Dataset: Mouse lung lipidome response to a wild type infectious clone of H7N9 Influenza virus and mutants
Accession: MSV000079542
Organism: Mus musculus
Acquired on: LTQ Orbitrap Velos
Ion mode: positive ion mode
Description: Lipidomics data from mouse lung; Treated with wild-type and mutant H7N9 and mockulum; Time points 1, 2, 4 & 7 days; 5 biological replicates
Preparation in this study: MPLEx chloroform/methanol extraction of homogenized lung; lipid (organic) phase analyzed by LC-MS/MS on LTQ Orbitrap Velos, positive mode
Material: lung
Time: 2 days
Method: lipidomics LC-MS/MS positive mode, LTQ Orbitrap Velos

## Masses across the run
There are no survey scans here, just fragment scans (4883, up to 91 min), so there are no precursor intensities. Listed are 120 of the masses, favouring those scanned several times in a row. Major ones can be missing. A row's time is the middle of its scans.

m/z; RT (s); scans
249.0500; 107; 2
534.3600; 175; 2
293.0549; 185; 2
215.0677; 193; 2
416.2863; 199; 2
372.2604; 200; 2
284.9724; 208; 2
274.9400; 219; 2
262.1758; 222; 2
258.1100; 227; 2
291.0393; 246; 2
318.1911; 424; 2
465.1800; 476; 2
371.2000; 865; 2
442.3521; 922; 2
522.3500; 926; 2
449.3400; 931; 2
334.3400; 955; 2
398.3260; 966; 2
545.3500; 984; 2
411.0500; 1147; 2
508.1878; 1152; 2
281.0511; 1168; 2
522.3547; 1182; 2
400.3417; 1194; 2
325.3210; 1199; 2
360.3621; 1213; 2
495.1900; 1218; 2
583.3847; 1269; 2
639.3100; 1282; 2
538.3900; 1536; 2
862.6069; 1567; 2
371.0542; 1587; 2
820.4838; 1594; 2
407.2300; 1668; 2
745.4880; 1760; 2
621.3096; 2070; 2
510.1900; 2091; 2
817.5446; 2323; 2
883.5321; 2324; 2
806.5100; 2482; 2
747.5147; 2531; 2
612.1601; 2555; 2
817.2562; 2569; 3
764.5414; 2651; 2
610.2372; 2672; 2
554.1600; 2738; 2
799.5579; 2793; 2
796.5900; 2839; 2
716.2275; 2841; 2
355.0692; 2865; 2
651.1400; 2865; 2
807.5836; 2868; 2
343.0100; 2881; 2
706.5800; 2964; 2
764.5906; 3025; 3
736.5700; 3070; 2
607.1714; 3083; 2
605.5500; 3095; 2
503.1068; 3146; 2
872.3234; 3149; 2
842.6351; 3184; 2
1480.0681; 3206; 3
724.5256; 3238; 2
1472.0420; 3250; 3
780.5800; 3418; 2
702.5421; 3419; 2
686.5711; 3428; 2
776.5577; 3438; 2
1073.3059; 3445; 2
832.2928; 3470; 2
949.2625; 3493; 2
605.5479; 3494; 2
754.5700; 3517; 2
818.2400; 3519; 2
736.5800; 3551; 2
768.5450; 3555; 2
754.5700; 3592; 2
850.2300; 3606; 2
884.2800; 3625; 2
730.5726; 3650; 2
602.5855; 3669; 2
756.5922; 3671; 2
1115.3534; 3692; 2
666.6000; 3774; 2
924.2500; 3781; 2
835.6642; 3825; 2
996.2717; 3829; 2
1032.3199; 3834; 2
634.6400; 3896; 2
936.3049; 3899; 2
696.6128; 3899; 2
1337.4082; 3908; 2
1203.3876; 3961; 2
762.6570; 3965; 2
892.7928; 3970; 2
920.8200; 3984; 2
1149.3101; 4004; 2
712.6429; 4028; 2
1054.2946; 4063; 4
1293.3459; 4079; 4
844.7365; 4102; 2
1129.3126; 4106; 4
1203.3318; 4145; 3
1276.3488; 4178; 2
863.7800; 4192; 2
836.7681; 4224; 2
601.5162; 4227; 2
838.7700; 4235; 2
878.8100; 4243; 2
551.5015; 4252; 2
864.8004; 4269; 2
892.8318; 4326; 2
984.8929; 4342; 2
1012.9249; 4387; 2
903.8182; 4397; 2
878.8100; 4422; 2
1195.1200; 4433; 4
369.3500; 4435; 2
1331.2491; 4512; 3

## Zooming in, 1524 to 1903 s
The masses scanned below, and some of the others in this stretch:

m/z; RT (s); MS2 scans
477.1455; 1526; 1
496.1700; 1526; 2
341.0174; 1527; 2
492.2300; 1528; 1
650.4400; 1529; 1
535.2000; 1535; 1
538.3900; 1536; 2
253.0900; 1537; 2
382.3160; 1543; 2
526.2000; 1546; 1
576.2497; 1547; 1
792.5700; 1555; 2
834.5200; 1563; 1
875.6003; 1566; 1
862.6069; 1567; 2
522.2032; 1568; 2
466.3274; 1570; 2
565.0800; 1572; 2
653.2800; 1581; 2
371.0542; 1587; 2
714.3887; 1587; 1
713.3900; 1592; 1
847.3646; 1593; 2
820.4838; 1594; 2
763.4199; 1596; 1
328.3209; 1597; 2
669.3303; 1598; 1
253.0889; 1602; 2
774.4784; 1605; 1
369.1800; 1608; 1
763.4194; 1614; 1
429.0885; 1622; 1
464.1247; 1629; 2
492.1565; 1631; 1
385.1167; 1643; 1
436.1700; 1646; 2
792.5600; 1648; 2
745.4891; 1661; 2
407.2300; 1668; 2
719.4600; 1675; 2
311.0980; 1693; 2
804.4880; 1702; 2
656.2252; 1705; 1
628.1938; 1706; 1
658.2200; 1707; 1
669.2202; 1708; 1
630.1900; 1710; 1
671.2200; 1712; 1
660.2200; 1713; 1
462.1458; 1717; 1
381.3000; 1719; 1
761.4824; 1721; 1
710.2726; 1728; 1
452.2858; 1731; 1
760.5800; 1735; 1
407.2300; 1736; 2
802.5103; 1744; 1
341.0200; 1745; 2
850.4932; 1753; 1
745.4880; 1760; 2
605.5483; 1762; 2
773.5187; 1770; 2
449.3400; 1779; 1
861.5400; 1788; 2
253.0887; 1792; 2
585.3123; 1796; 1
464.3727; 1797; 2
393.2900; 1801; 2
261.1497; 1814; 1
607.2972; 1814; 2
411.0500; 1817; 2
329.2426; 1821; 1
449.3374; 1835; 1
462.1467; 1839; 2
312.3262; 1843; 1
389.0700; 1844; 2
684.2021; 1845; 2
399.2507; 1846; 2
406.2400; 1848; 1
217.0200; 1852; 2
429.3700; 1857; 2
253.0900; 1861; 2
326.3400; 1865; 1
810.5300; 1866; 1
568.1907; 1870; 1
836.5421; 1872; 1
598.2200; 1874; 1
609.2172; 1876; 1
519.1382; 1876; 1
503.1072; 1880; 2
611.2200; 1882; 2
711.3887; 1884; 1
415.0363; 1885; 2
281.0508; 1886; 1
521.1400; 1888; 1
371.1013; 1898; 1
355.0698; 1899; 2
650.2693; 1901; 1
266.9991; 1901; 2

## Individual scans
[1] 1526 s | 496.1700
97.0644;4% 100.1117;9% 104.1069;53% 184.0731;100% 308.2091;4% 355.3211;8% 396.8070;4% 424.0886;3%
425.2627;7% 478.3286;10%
Small ions: 104.1069 C5H14NO+, 100.1117 C6H14N+. Commonly read as 104.1069 (choline), though other structures fit. Candidate ion formulas, none certain: C25H26N3O8+ 0.09.

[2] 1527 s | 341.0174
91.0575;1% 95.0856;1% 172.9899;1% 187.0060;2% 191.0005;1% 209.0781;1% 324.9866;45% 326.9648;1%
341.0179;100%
Candidate ion formulas, none certain: C14H14ClN2O2S2+ 0.45; C10H13O11S+ 0.14.

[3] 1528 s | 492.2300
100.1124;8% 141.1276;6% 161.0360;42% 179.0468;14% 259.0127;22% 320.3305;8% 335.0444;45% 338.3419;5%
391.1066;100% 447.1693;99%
Small ions: 141.1276 C9H17O+, 100.1124 C6H14N+.

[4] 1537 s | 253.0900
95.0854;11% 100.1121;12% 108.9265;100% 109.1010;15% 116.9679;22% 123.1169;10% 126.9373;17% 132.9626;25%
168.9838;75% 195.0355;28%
Small ions: 123.1169 C9H15+, 109.1010 C8H13+, 95.0854 C7H11+.

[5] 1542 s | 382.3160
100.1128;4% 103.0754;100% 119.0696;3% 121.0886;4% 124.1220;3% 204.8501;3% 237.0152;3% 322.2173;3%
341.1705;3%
Small ions: 103.0754 C5H11O2+.

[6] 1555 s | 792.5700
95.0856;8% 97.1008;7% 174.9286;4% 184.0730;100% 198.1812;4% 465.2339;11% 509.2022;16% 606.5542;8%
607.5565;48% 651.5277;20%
Small ions: 97.1008 C7H13+, 95.0856 C7H11+.

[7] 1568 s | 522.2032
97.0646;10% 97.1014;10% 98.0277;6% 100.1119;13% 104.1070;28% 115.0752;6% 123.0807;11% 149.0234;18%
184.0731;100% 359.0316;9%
Small ions: 123.0807 C8H11O+, 115.0752 C6H11O2+, 104.1070 C5H14NO+, 100.1119 C6H14N+, 97.1014 C7H13+, 97.0646 C6H9O+. Commonly read as 104.1070 (choline), though other structures fit.

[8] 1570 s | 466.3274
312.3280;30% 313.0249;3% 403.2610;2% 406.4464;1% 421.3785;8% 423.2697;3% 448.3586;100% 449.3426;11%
The ion is C23H49NO6P+. This scan alone may not settle the call. Some main peaks are unassigned, so the spectrum may be mixed.

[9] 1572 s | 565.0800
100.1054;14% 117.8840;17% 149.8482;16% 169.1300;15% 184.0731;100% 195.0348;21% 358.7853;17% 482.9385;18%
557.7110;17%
Best ion formula, uncertain: C16H27N2O16P2+. This scan alone may not settle the call.

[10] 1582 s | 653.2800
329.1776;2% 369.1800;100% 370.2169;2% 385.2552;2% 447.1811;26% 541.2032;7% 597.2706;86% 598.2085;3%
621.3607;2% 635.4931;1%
Formula only (level 4): ion C36H40F3N2O6+; adduct uncertain.
Peak assignments:
m/z 447.1811 C27H27O6+
m/z 597.2706 C34H38F3NO5+•

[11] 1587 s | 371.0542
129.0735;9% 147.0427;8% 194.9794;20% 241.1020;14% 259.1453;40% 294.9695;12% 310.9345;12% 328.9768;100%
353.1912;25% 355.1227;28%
Reads as metal adduct ion. This scan alone may not settle the call. Estimated probability 0.76.

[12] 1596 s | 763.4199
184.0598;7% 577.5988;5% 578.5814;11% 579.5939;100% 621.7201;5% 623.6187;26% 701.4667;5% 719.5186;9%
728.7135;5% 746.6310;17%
Best ion formula, uncertain: C39H64NaO13+. This scan alone may not settle the call. Some main peaks are unassigned, so the spectrum may be mixed.

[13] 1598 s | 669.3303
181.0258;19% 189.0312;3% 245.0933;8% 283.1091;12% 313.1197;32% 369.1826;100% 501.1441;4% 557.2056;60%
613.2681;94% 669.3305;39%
Precursor loses C4H8 to 613.2681. Candidate ion formulas, none certain: C34H55O9P2+ 0.22; C41H46N2NaO5+ 0.20.

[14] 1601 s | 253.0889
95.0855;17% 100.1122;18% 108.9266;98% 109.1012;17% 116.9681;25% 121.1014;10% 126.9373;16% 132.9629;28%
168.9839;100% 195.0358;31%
Small ions: 121.1014 C9H13+, 109.1012 C8H13+, 95.0855 C7H11+.

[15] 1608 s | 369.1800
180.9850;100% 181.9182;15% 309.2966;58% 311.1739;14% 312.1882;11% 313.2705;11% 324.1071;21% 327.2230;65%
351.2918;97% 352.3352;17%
Best ion formula, uncertain: C21H25N2O4+. Some main peaks are unassigned, so the spectrum may be mixed.

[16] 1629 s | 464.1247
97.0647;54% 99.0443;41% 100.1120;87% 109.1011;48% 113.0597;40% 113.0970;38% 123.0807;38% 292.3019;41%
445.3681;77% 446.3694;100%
Small ions: 123.0807 C8H11O+, 113.0597 C6H9O2+, 109.1011 C8H13+, 100.1120 C6H14N+, 99.0443 C5H7O2+, 97.0647 C6H9O+.

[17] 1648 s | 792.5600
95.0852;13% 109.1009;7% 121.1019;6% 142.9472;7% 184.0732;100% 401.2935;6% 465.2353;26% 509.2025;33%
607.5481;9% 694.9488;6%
Small ions: 121.1019 C9H13+, 109.1009 C8H13+, 95.0852 C7H11+.

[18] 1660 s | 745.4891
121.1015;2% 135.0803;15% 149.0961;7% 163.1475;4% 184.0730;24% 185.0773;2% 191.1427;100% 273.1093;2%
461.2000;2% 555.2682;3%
Small ions: 149.0961 C10H13O+, 135.0803 C9H11O+.

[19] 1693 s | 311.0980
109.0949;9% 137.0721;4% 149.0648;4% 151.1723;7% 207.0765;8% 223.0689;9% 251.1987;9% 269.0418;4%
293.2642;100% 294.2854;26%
Reads as siloxane background ion. This scan alone may not settle the call. Estimated probability 0.93.

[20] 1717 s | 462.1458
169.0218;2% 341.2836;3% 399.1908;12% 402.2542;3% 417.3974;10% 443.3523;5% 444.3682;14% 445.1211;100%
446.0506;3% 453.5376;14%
Reads as siloxane background ion. This scan alone may not settle the call. Estimated probability 0.93.

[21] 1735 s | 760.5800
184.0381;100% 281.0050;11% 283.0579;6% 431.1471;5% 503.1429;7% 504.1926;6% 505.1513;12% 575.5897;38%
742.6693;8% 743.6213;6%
Best ion formula, uncertain: C42H83NO8P+. This scan alone may not settle the call.

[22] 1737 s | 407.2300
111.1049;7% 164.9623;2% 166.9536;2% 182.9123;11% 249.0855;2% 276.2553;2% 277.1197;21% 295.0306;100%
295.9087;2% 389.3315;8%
The ion is C20H39O4S2+. This scan alone may not settle the call. Some main peaks are unassigned, so the spectrum may be mixed.

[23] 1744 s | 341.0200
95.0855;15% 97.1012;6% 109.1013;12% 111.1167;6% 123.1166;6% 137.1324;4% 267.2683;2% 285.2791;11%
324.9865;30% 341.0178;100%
Small ions: 137.1324 C10H17+, 123.1166 C9H15+, 111.1167 C8H15+, 109.1013 C8H13+, 97.1012 C7H13+, 95.0855 C7H11+.

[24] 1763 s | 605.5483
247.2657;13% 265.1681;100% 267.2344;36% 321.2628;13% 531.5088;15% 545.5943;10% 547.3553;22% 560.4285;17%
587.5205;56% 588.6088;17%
The ion is C39H73O4+. This scan alone may not settle the call.

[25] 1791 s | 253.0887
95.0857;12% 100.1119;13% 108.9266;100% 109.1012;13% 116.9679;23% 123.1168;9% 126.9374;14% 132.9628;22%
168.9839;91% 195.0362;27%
Small ions: 123.1168 C9H15+, 109.1012 C8H13+, 95.0857 C7H11+.

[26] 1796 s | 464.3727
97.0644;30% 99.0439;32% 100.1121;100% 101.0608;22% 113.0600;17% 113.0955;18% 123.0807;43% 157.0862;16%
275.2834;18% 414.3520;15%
Best ion formula, uncertain: C28H50NO4+. Estimated probability 0.90.
Peak assignments:
m/z 97.0644 C6H9O+
m/z 99.0439 C5H7O2+
m/z 100.1121 C6H14N+
m/z 113.0600 C6H9O2+
m/z 113.0955 C7H13O+
m/z 123.0807 C8H11O+
m/z 157.0862 C8H13O3+

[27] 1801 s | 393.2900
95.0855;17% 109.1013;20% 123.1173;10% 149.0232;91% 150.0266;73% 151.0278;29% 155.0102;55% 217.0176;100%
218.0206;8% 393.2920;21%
Small ions: 123.1173 C9H15+, 109.1013 C8H13+, 95.0855 C7H11+.

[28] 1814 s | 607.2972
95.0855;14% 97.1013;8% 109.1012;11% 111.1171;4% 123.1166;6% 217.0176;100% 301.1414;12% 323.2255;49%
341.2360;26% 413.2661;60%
Small ions: 123.1166 C9H15+, 109.1012 C8H13+, 97.1013 C7H13+, 95.0855 C7H11+.

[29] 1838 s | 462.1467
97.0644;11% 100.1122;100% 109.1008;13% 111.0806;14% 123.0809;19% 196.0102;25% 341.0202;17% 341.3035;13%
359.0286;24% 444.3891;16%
Small ions: 123.0809 C8H11O+, 111.0806 C7H11O+, 109.1008 C8H13+, 100.1122 C6H14N+.

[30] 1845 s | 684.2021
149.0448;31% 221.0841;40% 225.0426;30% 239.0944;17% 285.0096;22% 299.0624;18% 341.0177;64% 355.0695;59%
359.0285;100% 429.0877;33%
Reads as siloxane background ion. Estimated probability 0.95.

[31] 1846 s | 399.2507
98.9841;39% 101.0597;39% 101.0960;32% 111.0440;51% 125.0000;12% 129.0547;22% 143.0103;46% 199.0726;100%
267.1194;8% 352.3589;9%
Small ions: 129.0547 C6H9O3+, 111.0440 C6H7O2+, 101.0960 C6H13O+, 101.0597 C5H9O2+. Candidate ion formulas, none certain: C18H40O7P+ 0.34.

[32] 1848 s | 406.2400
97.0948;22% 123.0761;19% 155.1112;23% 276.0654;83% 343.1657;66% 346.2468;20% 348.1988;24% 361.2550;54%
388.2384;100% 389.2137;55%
Precursor loses NH3 to 389.2137.

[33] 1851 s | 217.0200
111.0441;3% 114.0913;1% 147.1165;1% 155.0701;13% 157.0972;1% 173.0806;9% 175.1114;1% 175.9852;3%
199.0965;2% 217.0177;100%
Unknown.

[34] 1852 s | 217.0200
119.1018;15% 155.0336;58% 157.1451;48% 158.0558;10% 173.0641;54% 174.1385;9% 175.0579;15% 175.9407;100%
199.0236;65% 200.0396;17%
No annotation.

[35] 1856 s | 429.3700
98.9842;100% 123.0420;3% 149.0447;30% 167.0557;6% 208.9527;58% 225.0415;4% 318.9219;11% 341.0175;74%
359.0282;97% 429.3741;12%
Reads as siloxane background ion. Estimated probability 0.95.

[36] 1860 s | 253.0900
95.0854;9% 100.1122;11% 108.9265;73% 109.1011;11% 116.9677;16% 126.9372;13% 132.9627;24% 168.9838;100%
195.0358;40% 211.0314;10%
Small ions: 109.1011 C8H13+, 95.0854 C7H11+.

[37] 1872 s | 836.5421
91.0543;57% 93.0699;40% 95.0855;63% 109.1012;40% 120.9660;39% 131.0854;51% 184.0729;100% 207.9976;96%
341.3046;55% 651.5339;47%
phosphatidylserine; PS 40:6; C46H78NO10P; [M+H]+.
Peak assignments:
m/z 91.0543 C7H7+
m/z 93.0699 C7H9+
m/z 95.0855 C7H11+
m/z 109.1012 C8H13+
m/z 131.0854 C10H11+
m/z 341.3046 C21H41O3+

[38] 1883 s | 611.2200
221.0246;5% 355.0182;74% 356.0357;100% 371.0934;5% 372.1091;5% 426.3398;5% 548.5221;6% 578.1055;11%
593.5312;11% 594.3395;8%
Candidate ion formulas, none certain: C29H36N2NaO11+ 0.14.

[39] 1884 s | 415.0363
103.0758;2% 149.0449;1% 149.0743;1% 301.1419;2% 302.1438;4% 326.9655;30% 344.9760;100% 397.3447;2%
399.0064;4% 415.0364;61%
Reads as inorganic or metal-containing ion. Estimated probability 0.80.

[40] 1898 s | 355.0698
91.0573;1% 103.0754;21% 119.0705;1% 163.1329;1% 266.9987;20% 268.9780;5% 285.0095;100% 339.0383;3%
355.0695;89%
Reads as siloxane background ion. Estimated probability 0.95.

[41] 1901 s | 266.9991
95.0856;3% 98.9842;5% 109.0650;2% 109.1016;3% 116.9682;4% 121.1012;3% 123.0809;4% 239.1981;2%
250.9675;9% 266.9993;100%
No annotation.

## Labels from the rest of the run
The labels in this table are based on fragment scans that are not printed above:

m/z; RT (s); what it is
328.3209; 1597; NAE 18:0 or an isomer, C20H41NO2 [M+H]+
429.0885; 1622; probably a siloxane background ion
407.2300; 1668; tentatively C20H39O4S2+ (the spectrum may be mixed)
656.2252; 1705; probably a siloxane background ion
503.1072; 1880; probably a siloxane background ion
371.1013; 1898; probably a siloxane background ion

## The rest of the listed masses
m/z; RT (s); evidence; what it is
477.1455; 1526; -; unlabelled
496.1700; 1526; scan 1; unlabelled
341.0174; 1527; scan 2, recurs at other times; unlabelled (perhaps background, or a peak's tail)
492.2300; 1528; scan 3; unlabelled
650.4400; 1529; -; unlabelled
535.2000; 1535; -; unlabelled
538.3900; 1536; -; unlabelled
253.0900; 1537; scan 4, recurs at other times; unlabelled (perhaps background, or a peak's tail)
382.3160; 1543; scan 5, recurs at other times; unlabelled (perhaps background, or a peak's tail)
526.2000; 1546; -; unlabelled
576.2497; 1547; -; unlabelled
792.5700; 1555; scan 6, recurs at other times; unlabelled (perhaps background, or a peak's tail)
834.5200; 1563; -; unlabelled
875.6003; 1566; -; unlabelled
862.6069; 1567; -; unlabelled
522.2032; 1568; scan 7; unlabelled
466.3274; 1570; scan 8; probably C23H49NO6P+ (the spectrum may be mixed)
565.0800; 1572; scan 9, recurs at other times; tentatively C16H27N2O16P2+ (perhaps background, or a peak's tail)
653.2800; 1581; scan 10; C36H40F3N2O6+
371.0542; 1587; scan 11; probably a metal adduct ion
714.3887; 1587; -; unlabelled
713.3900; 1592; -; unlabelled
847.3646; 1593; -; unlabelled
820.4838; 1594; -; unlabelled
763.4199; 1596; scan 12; tentatively C39H64NaO13+ (the spectrum may be mixed)
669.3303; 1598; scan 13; unlabelled
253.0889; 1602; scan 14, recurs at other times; unlabelled (perhaps background, or a peak's tail)
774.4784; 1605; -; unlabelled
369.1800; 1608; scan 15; tentatively C21H25N2O4+ (the spectrum may be mixed)
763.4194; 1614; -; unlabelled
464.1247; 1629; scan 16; unlabelled
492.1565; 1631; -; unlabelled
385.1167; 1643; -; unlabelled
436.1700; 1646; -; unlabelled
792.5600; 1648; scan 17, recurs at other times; unlabelled (perhaps background, or a peak's tail)
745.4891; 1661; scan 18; unlabelled
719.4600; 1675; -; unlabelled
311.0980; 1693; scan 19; probably a siloxane background ion
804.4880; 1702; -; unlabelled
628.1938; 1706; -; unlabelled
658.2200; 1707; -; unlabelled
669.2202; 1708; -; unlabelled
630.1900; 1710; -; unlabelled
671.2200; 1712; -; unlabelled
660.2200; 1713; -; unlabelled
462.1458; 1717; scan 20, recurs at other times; probably a siloxane background ion (perhaps background, or a peak's tail)
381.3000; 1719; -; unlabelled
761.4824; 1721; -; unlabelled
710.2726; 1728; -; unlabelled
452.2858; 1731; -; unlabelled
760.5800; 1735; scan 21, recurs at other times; tentatively C42H83NO8P+ (perhaps background, or a peak's tail)
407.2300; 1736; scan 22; probably C20H39O4S2+ (the spectrum may be mixed)
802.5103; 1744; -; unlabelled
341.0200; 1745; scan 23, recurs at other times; unlabelled (perhaps background, or a peak's tail)
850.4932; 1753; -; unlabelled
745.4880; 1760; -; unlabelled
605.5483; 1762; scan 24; probably C39H73O4+
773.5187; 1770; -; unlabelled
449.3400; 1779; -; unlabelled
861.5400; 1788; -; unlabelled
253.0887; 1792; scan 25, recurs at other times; unlabelled (perhaps background, or a peak's tail)
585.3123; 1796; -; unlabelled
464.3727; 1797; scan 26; tentatively C28H50NO4+
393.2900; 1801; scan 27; unlabelled
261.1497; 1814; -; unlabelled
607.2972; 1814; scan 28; unlabelled
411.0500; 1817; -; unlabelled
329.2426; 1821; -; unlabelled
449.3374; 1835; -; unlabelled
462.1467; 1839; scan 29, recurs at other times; unlabelled (perhaps background, or a peak's tail)
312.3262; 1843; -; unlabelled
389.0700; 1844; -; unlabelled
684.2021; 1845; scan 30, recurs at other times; probably a siloxane background ion (perhaps background, or a peak's tail)
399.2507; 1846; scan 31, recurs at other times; unlabelled (perhaps background, or a peak's tail)
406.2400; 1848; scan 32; unlabelled
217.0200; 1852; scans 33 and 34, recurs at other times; unlabelled (perhaps background, or a peak's tail)
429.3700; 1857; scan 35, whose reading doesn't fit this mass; unlabelled
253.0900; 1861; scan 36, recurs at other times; unlabelled (perhaps background, or a peak's tail)
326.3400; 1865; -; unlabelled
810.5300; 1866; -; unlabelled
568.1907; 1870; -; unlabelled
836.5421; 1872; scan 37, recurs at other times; PS 40:6, C46H78NO10P [M+H]+ (perhaps background, or a peak's tail)
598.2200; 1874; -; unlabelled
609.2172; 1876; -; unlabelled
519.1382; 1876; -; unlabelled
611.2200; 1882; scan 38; unlabelled
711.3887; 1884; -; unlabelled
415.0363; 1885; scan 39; probably an inorganic or metal-containing ion
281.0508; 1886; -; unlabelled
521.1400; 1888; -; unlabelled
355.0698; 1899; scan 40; probably a siloxane background ion
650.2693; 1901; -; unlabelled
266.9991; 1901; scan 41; unlabelled